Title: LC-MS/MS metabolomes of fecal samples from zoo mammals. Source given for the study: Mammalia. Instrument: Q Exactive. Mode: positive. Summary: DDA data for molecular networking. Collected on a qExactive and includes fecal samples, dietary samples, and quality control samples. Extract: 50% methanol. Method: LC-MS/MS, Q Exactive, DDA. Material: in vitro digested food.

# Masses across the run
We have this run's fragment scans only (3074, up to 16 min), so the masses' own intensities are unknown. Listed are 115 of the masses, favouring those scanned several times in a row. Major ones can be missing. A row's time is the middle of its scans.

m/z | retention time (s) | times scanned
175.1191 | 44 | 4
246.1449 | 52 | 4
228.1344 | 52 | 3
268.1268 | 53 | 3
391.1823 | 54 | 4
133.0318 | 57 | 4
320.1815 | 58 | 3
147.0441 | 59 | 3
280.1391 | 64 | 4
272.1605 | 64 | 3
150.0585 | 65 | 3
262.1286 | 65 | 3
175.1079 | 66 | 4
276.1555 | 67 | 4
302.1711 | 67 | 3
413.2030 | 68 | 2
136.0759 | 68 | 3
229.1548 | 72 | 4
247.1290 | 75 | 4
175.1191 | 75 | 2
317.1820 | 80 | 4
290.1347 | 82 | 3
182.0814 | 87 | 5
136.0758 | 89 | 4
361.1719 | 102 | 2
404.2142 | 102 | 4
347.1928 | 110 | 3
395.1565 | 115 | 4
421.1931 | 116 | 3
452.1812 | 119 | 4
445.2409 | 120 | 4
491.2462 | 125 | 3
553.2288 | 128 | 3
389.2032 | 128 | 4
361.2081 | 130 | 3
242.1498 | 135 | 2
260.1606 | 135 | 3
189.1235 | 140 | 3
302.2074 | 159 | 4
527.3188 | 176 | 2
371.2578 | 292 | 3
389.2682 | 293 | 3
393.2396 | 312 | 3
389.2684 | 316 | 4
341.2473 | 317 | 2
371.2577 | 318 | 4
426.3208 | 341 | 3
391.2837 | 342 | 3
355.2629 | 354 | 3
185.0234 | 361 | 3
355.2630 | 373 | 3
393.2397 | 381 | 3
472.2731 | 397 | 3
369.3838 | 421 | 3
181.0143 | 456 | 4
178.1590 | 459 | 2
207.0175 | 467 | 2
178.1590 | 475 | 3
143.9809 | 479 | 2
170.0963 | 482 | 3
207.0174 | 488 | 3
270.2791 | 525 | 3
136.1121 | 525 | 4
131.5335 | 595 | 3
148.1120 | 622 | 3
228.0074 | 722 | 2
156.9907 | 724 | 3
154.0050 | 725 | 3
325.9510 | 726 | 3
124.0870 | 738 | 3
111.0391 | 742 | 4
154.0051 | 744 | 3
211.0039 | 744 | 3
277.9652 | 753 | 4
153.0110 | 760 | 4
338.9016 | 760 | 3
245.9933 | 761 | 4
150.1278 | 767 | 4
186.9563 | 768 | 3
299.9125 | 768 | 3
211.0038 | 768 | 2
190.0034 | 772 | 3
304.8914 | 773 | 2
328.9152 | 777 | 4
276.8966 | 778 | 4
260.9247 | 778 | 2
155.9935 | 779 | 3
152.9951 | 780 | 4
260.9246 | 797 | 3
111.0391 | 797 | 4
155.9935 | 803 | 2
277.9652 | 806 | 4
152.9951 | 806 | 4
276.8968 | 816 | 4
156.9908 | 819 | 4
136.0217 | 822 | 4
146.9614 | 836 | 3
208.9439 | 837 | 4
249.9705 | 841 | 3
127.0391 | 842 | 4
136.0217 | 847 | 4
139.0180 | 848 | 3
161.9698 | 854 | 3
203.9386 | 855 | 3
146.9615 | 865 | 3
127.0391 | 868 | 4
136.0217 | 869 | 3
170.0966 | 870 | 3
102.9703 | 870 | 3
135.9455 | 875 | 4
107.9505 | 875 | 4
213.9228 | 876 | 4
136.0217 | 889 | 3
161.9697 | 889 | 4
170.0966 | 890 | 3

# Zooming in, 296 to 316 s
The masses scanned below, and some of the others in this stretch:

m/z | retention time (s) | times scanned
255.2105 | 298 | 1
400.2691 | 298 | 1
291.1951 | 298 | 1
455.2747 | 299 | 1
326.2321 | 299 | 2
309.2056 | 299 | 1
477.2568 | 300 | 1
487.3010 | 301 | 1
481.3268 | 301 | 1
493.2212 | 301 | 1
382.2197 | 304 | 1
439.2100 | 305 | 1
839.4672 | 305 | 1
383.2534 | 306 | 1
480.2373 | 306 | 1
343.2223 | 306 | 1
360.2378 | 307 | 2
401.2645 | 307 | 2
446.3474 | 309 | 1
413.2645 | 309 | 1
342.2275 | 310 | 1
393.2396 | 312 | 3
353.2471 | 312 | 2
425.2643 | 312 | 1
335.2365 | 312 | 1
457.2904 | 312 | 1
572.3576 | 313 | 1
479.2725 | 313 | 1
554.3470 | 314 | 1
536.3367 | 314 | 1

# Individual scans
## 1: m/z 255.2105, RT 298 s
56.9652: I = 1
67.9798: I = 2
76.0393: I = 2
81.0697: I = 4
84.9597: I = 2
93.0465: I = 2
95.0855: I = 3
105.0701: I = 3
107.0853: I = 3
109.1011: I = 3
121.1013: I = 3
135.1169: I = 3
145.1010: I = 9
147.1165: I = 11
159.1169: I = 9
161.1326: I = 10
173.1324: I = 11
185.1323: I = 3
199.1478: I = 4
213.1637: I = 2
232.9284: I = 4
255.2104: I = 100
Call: The ion is C19H27+. Possibly formed in the source. Confidence 1.00.
Peak assignments: 81.0697 C6H9+ | 95.0855 C7H11+ | 105.0701 C8H9+ | 107.0853 C8H11+ | 109.1011 C8H13+ | 121.1013 C9H13+ | 135.1169 C10H15+ | 145.1010 C11H13+ | 147.1165 C11H15+ | 159.1169 C12H15+ loss of C7H12 | 161.1326 C12H17+ loss of C7H10 | 173.1324 C13H17+ loss of C6H10 | 185.1323 C14H17+ loss of C5H10 | 199.1478 C15H19+ loss of C4H8 | 213.1637 C16H21+ loss of C3H6 | 255.2104 precursor

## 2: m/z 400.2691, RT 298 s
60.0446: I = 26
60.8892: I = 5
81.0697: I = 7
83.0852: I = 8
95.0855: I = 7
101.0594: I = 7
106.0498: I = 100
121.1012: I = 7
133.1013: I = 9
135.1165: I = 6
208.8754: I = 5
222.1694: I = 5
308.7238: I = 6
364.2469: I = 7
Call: Ion C21H38NO6+, likely [M+H]+ of C21H37NO6; structure open. Confidence 0.94.
Peak assignments: 60.0446 C2H6NO+ | 81.0697 C6H9+ | 83.0852 C6H11+ | 95.0855 C7H11+ | 101.0594 C5H9O2+ | 106.0498 C3H8NO3+ | 121.1012 C9H13+ | 133.1013 C10H13+ | 135.1165 C10H15+ | 222.1694 C10H24NO4+ | 364.2469 C21H34NO4+ loss of 2 H2O

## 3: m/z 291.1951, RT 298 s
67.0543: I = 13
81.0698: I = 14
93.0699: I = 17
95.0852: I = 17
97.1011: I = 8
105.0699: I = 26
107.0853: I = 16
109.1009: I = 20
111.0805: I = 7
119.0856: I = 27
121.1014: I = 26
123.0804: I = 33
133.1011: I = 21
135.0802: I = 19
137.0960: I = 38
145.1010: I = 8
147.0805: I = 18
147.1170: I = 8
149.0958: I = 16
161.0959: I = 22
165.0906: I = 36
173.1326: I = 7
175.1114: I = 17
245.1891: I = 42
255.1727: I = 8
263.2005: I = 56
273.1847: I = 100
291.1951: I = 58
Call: The ion is C18H27O3+. Confidence 1.00.
Peak assignments: 67.0543 C5H7+ | 81.0698 C6H9+ | 93.0699 C7H9+ | 95.0852 C7H11+ | 97.1011 C7H13+ | 105.0699 C8H9+ | 107.0853 C8H11+ | 109.1009 C8H13+ | 111.0805 C7H11O+ | 119.0856 C9H11+ | 121.1014 C9H13+ | 123.0804 C8H11O+ | 133.1011 C10H13+ | 135.0802 C9H11O+ | 137.0960 C9H13O+ | 145.1010 C11H13+ | 147.0805 C10H11O+ | 147.1170 C11H15+ | 149.0958 C10H13O+ | 161.0959 C11H13O+ | 165.0906 C10H13O2+ | 173.1326 C13H17+ | 175.1114 C12H15O+ | 245.1891 C17H25O+ loss of CH2O2 | 263.2005 C17H27O2+ loss of CO | 273.1847 C18H25O2+ loss of H2O | 291.1951 precursor

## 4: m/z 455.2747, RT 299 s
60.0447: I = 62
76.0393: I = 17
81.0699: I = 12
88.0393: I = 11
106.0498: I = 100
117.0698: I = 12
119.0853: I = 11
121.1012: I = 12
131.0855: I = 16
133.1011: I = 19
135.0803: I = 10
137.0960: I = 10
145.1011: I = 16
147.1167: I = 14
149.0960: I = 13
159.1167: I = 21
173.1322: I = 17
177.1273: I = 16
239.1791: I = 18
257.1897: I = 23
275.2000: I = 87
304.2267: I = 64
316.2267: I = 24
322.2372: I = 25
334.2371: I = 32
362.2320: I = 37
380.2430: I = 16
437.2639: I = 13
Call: Ion C23H39N2O7+, likely [M+H]+ of C23H38N2O7; structure open. Confidence 0.94.
Peak assignments: 60.0447 C2H6NO+ | 76.0393 C2H6NO2+ | 81.0699 C6H9+ | 88.0393 C3H6NO2+ | 106.0498 C3H8NO3+ | 117.0698 C9H9+ | 119.0853 C9H11+ | 121.1012 C9H13+ | 131.0855 C10H11+ | 133.1011 C10H13+ | 135.0803 C9H11O+ | 137.0960 C9H13O+ | 145.1011 C11H13+ | 147.1167 C11H15+ | 149.0960 C10H13O+ | 159.1167 C12H15+ | 173.1322 C13H17+ | 177.1273 C12H17O+ | 239.1791 C18H23+ | 257.1897 C18H25O+ | 275.2000 C18H27O2+ | 304.2267 C19H30NO2+ | 316.2267 C20H30NO2+ | 322.2372 C19H32NO3+ | 334.2371 C20H32NO3+ | 362.2320 C21H32NO4+ loss of C2H7NO3 | 380.2430 C21H34NO5+ loss of C2H5NO2 | 437.2639 C23H37N2O6+ loss of H2O

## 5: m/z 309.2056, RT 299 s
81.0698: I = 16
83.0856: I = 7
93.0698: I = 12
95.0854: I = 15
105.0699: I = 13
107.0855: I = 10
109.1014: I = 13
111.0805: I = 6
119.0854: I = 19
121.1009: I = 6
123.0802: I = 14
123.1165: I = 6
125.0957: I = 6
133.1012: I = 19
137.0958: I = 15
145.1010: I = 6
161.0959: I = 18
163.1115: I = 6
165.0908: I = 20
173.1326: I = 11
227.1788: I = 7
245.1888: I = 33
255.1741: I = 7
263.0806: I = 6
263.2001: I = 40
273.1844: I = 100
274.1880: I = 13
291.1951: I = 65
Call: The ion is C18H29O4+. Confidence 1.00.
Peak assignments: 81.0698 C6H9+ | 83.0856 C6H11+ | 93.0698 C7H9+ | 95.0854 C7H11+ | 105.0699 C8H9+ | 107.0855 C8H11+ | 109.1014 C8H13+ | 111.0805 C7H11O+ | 119.0854 C9H11+ | 121.1009 C9H13+ | 123.0802 C8H11O+ | 123.1165 C9H15+ | 125.0957 C8H13O+ | 133.1012 C10H13+ | 137.0958 C9H13O+ | 145.1010 C11H13+ | 161.0959 C11H13O+ | 163.1115 C11H15O+ | 165.0908 C10H13O2+ | 173.1326 C13H17+ | 227.1788 C17H23+ | 255.1741 C18H23O+ loss of 3 H2O | 263.2001 C17H27O2+ loss of CH2O2 | 273.1844 C18H25O2+ loss of 2 H2O | 291.1951 C18H27O3+ loss of H2O

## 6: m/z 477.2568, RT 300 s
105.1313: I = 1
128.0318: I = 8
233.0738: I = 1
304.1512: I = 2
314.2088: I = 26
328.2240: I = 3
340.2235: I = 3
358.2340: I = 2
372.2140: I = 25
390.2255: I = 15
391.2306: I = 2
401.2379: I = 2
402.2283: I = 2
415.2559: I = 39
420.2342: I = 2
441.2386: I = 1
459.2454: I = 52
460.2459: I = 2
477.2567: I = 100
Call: Elutes with scan 4, and together they fit one molecule, C23H38N2O7, as [M+H]+ there and [M+Na]+ here. The ion is then C23H38N2NaO7+.
Peak assignments: 128.0318 C3H7NNaO3+ | 314.2088 C18H29NNaO2+ | 328.2240 C19H31NNaO2+ | 340.2235 C20H31NNaO2+ | 372.2140 C20H31NNaO4+ | 390.2255 C20H33NNaO5+ loss of C3H5NO2 | 402.2283 C23H32NO5+ | 415.2559 C22H36N2NaO4+ loss of CH2O3 | 459.2454 C23H36N2NaO6+ loss of H2O | 477.2567 precursor

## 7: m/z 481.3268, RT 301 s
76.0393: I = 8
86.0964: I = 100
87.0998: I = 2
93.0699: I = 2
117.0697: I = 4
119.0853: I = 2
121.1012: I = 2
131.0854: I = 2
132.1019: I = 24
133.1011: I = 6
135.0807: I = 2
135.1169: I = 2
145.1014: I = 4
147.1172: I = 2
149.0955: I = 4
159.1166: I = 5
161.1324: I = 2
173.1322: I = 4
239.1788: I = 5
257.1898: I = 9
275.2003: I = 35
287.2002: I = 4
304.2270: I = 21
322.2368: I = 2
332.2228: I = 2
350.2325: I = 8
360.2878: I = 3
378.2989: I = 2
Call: Tentative formulas, best first: C26H45N2O6+, score 0.73. Under C26H45N2O6+: fragment formulas: 350.2325 C20H32NO4+, 304.2270 C19H30NO2+, 275.2003 C18H27O2+, 257.1898 C18H25O+, 239.1788 C18H23+, 173.1322 C13H17+, 159.1166 C12H15+, 145.1014 C11H13+, 133.1011 C10H13+, 132.1019 C6H14NO2+, 86.0964 C5H12N+, 76.0393 C2H6NO2+.

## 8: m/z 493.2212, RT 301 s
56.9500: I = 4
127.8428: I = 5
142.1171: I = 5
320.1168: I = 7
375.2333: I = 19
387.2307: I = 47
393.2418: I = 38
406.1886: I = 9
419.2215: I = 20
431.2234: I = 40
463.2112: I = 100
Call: Mass differences fit CH2O to 463.2112, C2H2O3 to 419.2215.

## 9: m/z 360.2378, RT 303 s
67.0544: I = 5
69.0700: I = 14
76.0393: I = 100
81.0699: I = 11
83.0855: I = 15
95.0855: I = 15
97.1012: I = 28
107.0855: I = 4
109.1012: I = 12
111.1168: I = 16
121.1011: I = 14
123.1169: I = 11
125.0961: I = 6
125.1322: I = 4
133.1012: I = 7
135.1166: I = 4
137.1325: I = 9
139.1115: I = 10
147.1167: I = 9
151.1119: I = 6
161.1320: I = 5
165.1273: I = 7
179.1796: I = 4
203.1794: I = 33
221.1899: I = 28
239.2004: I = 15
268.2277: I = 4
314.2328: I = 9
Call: Ion C18H34NO6+, likely [M+H]+ of C18H33NO6; structure open. Confidence 0.99.
Peak assignments: 67.0544 C5H7+ | 69.0700 C5H9+ | 76.0393 C2H6NO2+ | 81.0699 C6H9+ | 83.0855 C6H11+ | 95.0855 C7H11+ | 97.1012 C7H13+ | 107.0855 C8H11+ | 109.1012 C8H13+ | 111.1168 C8H15+ | 121.1011 C9H13+ | 123.1169 C9H15+ | 125.0961 C8H13O+ | 125.1322 C9H17+ | 133.1012 C10H13+ | 135.1166 C10H15+ | 137.1325 C10H17+ | 139.1115 C9H15O+ | 147.1167 C11H15+ | 151.1119 C10H15O+ | 161.1320 C12H17+ | 165.1273 C11H17O+ | 179.1796 C13H23+ | 203.1794 C15H23+ | 221.1899 C15H25O+ | 239.2004 C15H27O2+ | 314.2328 C17H32NO4+ loss of CH2O2

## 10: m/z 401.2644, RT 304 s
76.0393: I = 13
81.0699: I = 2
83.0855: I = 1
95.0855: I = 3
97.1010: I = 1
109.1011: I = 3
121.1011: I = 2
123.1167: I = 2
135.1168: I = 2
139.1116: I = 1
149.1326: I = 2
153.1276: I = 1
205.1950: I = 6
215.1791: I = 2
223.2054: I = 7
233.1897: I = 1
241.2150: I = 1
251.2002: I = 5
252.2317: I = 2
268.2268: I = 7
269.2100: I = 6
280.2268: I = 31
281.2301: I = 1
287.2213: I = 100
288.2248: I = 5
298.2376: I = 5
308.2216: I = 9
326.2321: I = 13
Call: [M+H]+ of C20H36N2O6; a weak lead is O=C(O)CNC(=O)CCCCCCCCCCCCCCC(=O)NCC(=O)O or something close to it. Confidence 0.51.
Ranked candidates for C20H36N2O6 [M+H]+: O=C(O)CNC(=O)CCCCCCCCCCCCCCC(=O)NCC(=O)O (0.41) | O=C(O)CCCCCCCCCCCCCCC(=O)NCC(=O)NCC(=O)O (in silico) (0.06) | not listed (0.53)
Peak assignments: 76.0393 C2H6NO2+ | 205.1950 C15H25+ | 223.2054 C15H27O+ | 251.2002 C16H27O2+ | 268.2268 C16H30NO2+ | 280.2268 C17H30NO2+ | 287.2213 C16H31O4+ | 298.2376 C17H32NO3+ | 308.2216 C18H30NO3+ loss of C2H7NO3 | 326.2321 C18H32NO4+ loss of C2H5NO2

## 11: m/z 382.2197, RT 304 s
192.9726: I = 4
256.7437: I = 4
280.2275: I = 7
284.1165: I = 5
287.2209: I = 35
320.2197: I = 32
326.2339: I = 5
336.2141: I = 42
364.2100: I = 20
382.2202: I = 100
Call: Appears at about the same time as scan 9, and the two masses fit one molecule, C18H33NO6, as [M+H]+ there and [M+Na]+ here. So this ion is probably C18H33NNaO6+.
Ranked candidates for C18H33NO6 [M+Na]+: 2-[2-(dodecylamino)-2-oxoethyl]-2-hydroxybutanedioic acid, CCCCCCCCCCCCNC(=O)CC(O)(CC(=O)O)C(=O)O (0.15) | CCCCCCCCC(O)CCC1C(O)C(C)N=C(O)C1(O)C(=O)O (in silico) (0.07) | not listed (0.78)
Peak assignments: 280.2275 C17H30NO2+ | 287.2209 C16H31O4+ loss of C2H2NNaO2 | 320.2197 C17H31NNaO3+ loss of CH2O3 | 336.2141 C17H31NNaO4+ loss of CH2O2 | 364.2100 C18H31NNaO5+ loss of H2O | 382.2202 precursor

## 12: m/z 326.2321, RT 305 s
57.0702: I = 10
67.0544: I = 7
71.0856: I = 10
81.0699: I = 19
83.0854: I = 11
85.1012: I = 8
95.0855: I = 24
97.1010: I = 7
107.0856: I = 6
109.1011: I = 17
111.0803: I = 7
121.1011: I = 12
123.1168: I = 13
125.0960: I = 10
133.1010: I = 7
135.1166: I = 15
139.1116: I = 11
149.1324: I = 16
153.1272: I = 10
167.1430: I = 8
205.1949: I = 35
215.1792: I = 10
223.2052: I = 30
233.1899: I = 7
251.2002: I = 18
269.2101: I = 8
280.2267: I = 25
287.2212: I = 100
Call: The ion is C18H32NO4+. Confidence 0.96.
Peak assignments: 57.0702 C4H9+ | 67.0544 C5H7+ | 71.0856 C5H11+ | 81.0699 C6H9+ | 83.0854 C6H11+ | 85.1012 C6H13+ | 95.0855 C7H11+ | 97.1010 C7H13+ | 107.0856 C8H11+ | 109.1011 C8H13+ | 111.0803 C7H11O+ | 121.1011 C9H13+ | 123.1168 C9H15+ | 125.0960 C8H13O+ | 133.1010 C10H13+ | 135.1166 C10H15+ | 139.1116 C9H15O+ | 149.1324 C11H17+ | 153.1272 C10H17O+ | 167.1430 C11H19O+ | 205.1949 C15H25+ | 215.1792 C16H23+ | 223.2052 C15H27O+ | 233.1899 C16H25O+ loss of C2H7NO3 | 251.2002 C16H27O2+ loss of C2H5NO2 | 269.2101 C16H29O3+ loss of C2H3NO | 280.2267 C17H30NO2+ loss of CH2O2 | 287.2212 C16H31O4+ loss of C2HN

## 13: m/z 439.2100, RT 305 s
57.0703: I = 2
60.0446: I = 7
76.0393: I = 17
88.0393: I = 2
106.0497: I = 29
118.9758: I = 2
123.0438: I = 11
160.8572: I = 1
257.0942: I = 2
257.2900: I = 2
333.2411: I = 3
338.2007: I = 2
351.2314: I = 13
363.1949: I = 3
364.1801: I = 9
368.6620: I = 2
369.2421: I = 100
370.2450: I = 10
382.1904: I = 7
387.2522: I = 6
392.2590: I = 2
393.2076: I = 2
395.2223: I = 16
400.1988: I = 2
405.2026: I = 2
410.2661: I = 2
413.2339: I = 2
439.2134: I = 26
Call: By mass alone: 123.0438 C7H7O2+, 106.0497 C3H8NO3+, 76.0393 C2H6NO2+, 60.0446 C2H6NO+.

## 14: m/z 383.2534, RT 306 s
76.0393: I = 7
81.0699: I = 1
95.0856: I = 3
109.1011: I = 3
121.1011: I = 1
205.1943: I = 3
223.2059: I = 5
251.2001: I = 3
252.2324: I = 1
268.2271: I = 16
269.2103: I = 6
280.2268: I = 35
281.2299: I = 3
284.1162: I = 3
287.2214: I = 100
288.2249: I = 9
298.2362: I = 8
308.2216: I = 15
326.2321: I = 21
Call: Comes out with scan 10, and the two masses fit one molecule, C20H36N2O6, as [M+H]+ there and [M+H-H2O]+ here. So this ion is probably C20H35N2O5+.
Peak assignments: 76.0393 C2H6NO2+ | 223.2059 C15H27O+ | 268.2271 C16H30NO2+ | 269.2103 C16H29O3+ | 280.2268 C17H30NO2+ | 287.2214 C16H31O4+ loss of C4H4N2O | 308.2216 C18H30NO3+ loss of C2H5NO2 | 326.2321 C18H32NO4+ loss of C2H3NO

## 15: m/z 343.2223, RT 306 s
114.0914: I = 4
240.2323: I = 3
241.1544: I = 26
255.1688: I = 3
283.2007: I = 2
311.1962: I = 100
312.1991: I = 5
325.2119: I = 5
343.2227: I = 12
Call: Best ion formula, uncertain: C17H31N2O5+. Confidence 0.79.
Peak assignments: 114.0914 C6H12NO+ | 241.1544 C12H21N2O3+ | 311.1962 C16H27N2O4+ loss of CH4O | 325.2119 C17H29N2O4+ loss of H2O | 343.2227 precursor

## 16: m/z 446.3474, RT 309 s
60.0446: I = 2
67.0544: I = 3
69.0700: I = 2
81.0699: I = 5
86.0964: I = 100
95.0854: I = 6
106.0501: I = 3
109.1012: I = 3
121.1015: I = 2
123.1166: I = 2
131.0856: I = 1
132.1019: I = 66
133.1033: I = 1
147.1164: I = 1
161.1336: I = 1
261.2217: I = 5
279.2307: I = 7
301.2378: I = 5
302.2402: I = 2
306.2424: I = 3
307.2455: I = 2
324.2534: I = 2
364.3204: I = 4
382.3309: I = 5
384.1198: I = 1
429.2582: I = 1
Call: Level 3: related to the [M+H]+ ion of Ile/Leu-gMCA, CCC(C)C(NC(=O)CCC(C)C1CCC2C3C(O)C(O)C4CC(O)CCC4(C)C3CCC12C)C(=O)O, with -C6H4 (-76.0313 Da). Formula C24H47NO6, [M+H]+. The scaffold is a hypothesis.
Peak assignments: 69.0700 C5H9+ | 81.0699 C6H9+ | 86.0964 C5H12N+ | 95.0854 C7H11+ | 109.1012 C8H13+ | 121.1015 C9H13+ | 123.1166 C9H15+ | 131.0856 C10H11+ | 132.1019 C6H14NO2+ | 147.1164 C11H15+ | 364.3204 C23H42NO2+

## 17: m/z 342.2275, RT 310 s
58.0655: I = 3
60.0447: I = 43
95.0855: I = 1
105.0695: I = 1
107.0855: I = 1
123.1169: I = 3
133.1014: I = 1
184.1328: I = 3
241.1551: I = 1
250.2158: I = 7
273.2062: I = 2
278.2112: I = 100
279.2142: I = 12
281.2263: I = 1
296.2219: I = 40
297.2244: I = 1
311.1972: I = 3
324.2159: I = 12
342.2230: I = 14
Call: Elutes with scan 9, and together they fit one molecule, C18H33NO6, as [M+H]+ there and [M+H-H2O]+ here. The ion is then C18H32NO5+.
Peak assignments: 60.0447 C2H6NO+ | 250.2158 C16H28NO+ loss of C2H4O4 | 278.2112 C17H28NO2+ loss of CH2O2 + H2O | 296.2219 C17H30NO3+ loss of CH2O2 | 324.2159 C18H30NO4+ loss of H2O

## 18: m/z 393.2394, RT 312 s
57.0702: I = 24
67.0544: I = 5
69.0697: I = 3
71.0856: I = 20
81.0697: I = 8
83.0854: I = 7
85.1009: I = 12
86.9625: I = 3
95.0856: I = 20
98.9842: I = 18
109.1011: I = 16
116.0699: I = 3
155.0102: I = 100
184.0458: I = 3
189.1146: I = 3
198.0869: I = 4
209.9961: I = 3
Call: The ion is C19H38O6P+. Confidence 1.00.
Peak assignments: 57.0702 C4H9+ | 67.0544 C5H7+ | 71.0856 C5H11+ | 81.0697 C6H9+ | 83.0854 C6H11+ | 85.1009 C6H13+ | 95.0856 C7H11+ | 98.9842 H4O4P+ | 109.1011 C8H13+ | 155.0102 C3H8O5P+

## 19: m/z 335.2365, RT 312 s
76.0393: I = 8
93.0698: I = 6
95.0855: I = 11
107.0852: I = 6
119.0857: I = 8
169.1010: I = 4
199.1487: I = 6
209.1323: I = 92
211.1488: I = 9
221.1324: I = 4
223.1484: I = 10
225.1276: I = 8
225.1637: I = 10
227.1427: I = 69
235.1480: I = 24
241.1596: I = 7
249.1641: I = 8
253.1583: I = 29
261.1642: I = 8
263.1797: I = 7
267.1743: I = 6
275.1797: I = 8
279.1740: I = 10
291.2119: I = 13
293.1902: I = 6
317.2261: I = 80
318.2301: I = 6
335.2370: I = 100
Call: Best ion formula, uncertain: C24H31O+. Confidence 0.85.
Peak assignments: 93.0698 C7H9+ | 95.0855 C7H11+ | 107.0852 C8H11+ | 119.0857 C9H11+ | 169.1010 C13H13+ | 199.1487 C15H19+ | 209.1323 C16H17+ | 211.1488 C16H19+ | 221.1324 C17H17+ | 223.1484 C17H19+ | 225.1276 C16H17O+ | 225.1637 C17H21+ | 227.1427 C16H19O+ | 235.1480 C18H19+ | 241.1596 C17H21O+ loss of C7H10 | 249.1641 C19H21+ loss of C5H10O | 253.1583 C18H21O+ loss of C6H10 | 261.1642 C20H21+ loss of C4H10O | 263.1797 C20H23+ loss of C4H8O | 267.1743 C19H23O+ loss of C5H8 | 275.1797 C21H23+ loss of C3H8O | 279.1740 C20H23O+ loss of C4H8 | 293.1902 C21H25O+ loss of C3H6 | 317.2261 C24H29+ loss of H2O | 335.2370 precursor

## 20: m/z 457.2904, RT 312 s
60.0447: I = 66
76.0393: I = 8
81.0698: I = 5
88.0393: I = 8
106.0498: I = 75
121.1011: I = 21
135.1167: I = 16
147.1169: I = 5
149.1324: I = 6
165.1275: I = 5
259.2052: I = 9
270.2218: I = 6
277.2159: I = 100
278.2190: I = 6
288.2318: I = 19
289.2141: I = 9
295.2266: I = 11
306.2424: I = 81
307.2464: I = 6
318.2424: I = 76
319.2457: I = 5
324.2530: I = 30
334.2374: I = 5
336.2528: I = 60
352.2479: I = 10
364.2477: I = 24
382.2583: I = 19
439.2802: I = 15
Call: Ion C23H41N2O7+, likely [M+H]+ of C23H40N2O7; structure open. Confidence 0.94. Class: Carboxylic acids and derivatives.
Ranked candidates for C23H40N2O7 [M+H]+: O=C(O)CNC(=O)CCCCCCCC=CCCCCCCCC(=O)NC(CO)C(=O)O (in silico) (0.23) | not listed (0.77)
Peak assignments: 60.0447 C2H6NO+ | 76.0393 C2H6NO2+ | 81.0698 C6H9+ | 88.0393 C3H6NO2+ | 106.0498 C3H8NO3+ | 121.1011 C9H13+ | 135.1167 C10H15+ | 147.1169 C11H15+ | 149.1324 C11H17+ | 165.1275 C11H17O+ | 259.2052 C18H27O+ | 277.2159 C18H29O2+ | 288.2318 C19H30NO+ | 295.2266 C18H31O3+ | 306.2424 C19H32NO2+ | 318.2424 C20H32NO2+ | 324.2530 C19H34NO3+ | 334.2374 C20H32NO3+ | 336.2528 C20H34NO3+ | 352.2479 C20H34NO4+ | 364.2477 C21H34NO4+ loss of C2H7NO3 | 382.2583 C21H36NO5+ loss of C2H5NO2 | 439.2802 C23H39N2O6+ loss of H2O

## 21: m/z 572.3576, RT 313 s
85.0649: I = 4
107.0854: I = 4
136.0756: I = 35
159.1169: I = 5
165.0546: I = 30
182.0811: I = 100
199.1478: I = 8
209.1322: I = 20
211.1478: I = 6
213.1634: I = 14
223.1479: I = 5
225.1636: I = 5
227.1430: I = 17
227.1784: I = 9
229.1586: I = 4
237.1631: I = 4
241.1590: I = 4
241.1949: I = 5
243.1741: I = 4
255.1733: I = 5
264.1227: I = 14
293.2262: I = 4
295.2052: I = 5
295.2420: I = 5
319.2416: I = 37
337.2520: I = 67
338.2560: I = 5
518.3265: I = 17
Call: Tyr-CA, C33H49NO7, [M+H]+, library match (level 2). SMILES CC(CCC(=O)NC(Cc1ccc(O)cc1)C(=O)O)C1CCC2C3C(O)CC4CC(O)CCC4(C)C3CC(O)C12C.
Peak assignments: 107.0854 C8H11+ | 136.0756 C8H10NO+ tyrosine immonium | 159.1169 C12H15+ | 165.0546 C9H9O3+ | 182.0811 C9H12NO3+ | 199.1478 C15H19+ | 209.1322 C16H17+ | 211.1478 C16H19+ | 213.1634 C16H21+ | 223.1479 C17H19+ | 225.1636 C17H21+ | 227.1430 C16H19O+ | 227.1784 C17H23+ | 229.1586 C16H21O+ | 237.1631 C18H21+ | 241.1590 C17H21O+ | 241.1949 C18H25+ | 243.1741 C17H23O+ | 264.1227 C14H18NO4+ | 293.2262 C22H29+ | 295.2052 C21H27O+ | 295.2420 C22H31+ | 319.2416 C24H31+ | 337.2520 C24H33O+ | 518.3265 C33H44NO4+ loss of 3 H2O

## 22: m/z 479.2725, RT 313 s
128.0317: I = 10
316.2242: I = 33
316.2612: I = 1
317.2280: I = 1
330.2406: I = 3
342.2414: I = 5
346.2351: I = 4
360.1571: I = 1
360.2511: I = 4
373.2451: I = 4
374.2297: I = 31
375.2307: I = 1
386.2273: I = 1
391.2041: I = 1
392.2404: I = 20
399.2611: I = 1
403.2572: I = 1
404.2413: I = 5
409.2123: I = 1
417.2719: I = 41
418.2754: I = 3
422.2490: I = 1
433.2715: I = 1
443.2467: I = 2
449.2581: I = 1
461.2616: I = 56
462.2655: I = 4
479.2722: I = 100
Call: Comes out with scan 20, and the two masses fit one molecule, C23H40N2O7, as [M+H]+ there and [M+Na]+ here. That would make the ion C23H40N2NaO7+.
Peak assignments: 128.0317 C3H7NNaO3+ | 316.2242 C18H31NNaO2+ | 330.2406 C19H33NNaO2+ | 346.2351 C19H33NNaO3+ | 360.2511 C20H35NNaO3+ | 373.2451 C20H34N2NaO3+ | 374.2297 C20H33NNaO4+ | 392.2404 C20H35NNaO5+ loss of C3H5NO2 | 404.2413 C21H35NNaO5+ loss of C2H5NO2 | 417.2719 C22H38N2NaO4+ loss of CH2O3 | 461.2616 C23H38N2NaO6+ loss of H2O | 479.2722 precursor

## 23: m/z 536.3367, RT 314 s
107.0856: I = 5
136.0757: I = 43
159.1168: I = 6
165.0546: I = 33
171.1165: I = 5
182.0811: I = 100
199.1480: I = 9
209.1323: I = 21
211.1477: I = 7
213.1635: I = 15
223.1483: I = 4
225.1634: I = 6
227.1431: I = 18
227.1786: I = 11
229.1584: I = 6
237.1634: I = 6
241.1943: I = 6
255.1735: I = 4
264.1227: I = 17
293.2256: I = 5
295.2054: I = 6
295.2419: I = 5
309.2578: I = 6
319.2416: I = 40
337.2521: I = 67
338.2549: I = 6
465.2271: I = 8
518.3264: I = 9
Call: Appears at about the same time as scan 21, and the two masses fit one molecule, C33H49NO7, as [M+H]+ there and [M+H-2H2O]+ here. Tyr-CA, C33H49NO7, [M+H-2H2O]+, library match (level 2). SMILES CC(CCC(=O)NC(Cc1ccc(O)cc1)C(=O)O)C1CCC2C3C(O)CC4CC(O)CCC4(C)C3CC(O)C12C.
Peak assignments: 107.0856 C8H11+ | 136.0757 C8H10NO+ tyrosine immonium | 159.1168 C12H15+ | 165.0546 C9H9O3+ | 171.1165 C13H15+ | 182.0811 C9H12NO3+ | 199.1480 C15H19+ | 209.1323 C16H17+ | 211.1477 C16H19+ | 213.1635 C16H21+ | 223.1483 C17H19+ | 225.1634 C17H21+ | 227.1431 C16H19O+ | 227.1786 C17H23+ | 229.1584 C16H21O+ | 237.1634 C18H21+ | 241.1943 C18H25+ | 255.1735 C18H23O+ | 264.1227 C14H18NO4+ | 295.2054 C21H27O+ | 295.2419 C22H31+ | 319.2416 C24H31+ | 337.2521 C24H33O+ | 518.3264 C33H44NO4+ loss of H2O

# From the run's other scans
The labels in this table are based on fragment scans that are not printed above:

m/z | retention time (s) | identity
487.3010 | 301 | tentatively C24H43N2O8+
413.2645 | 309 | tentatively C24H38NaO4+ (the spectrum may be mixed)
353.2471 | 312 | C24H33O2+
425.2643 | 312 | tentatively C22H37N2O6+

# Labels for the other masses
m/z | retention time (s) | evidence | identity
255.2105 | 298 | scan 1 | C19H27+
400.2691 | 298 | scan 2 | probably C21H37NO6 [M+H]+
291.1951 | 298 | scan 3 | C18H27O3+
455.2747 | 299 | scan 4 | probably C23H38N2O7 [M+H]+
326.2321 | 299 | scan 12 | C18H32NO4+
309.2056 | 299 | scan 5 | C18H29O4+
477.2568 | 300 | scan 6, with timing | probably [M+Na]+ of the molecule that gives 455.2747 (C23H38N2O7)
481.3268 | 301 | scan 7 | unknown
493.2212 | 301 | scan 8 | unknown
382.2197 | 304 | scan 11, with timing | probably [M+Na]+ of the molecule that gives 360.2378 (C18H33NO6)
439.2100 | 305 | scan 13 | unknown
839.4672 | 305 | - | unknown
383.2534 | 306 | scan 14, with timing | probably [M+H-H2O]+ of the molecule that gives 401.2645 (tentatively O=C(O)CNC(=O)CCCCCCCCCCCCCCC(=O)NCC(=O)O or an isomer)
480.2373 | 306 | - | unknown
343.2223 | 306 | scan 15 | tentatively C17H31N2O5+
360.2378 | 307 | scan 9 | probably C18H33NO6 [M+H]+
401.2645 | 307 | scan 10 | tentatively O=C(O)CNC(=O)CCCCCCCCCCCCCCC(=O)NCC(=O)O or an isomer, C20H36N2O6 [M+H]+
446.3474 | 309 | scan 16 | probably C24H47NO6 [M+H]+
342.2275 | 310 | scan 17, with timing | probably [M+H-H2O]+ of the molecule that gives 360.2378 (C18H33NO6)
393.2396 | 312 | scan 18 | C19H38O6P+
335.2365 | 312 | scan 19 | tentatively C24H31O+
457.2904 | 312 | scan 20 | probably C23H40N2O7 [M+H]+
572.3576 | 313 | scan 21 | putatively Tyr-CA, C33H49NO7 [M+H]+
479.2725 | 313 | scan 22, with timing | probably [M+Na]+ of the molecule that gives 457.2904 (C23H40N2O7)
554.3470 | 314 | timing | probably [M+H-H2O]+ of the molecule that gives 572.3576 (putatively Tyr-CA)
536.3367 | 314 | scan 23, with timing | probably [M+H-2H2O]+ of the molecule that gives 572.3576 (putatively Tyr-CA)

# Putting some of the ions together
- At 299 s, 2 masses probably come from one molecule, C23H38N2O7: 455.2747 [M+H]+ and 477.2568 [M+Na]+.
- At 307 s, 3 masses probably come from one molecule, C18H33NO6: 360.2378 [M+H]+, 382.2197 [M+Na]+ and 342.2275 [M+H-H2O]+.
- At 307 s, 2 masses probably come from one molecule, tentatively O=C(O)CNC(=O)CCCCCCCCCCCCCCC(=O)NCC(=O)O or an isomer (C20H36N2O6): 401.2645 [M+H]+ and 383.2534 [M+H-H2O]+.
- At 312 s, 2 masses probably come from one molecule, C23H40N2O7: 457.2904 [M+H]+ and 479.2725 [M+Na]+.
- At 313 s, 3 masses probably come from one molecule, putatively Tyr-CA (C33H49NO7): 572.3576 [M+H]+, 554.3470 [M+H-H2O]+ and 536.3367 [M+H-2H2O]+.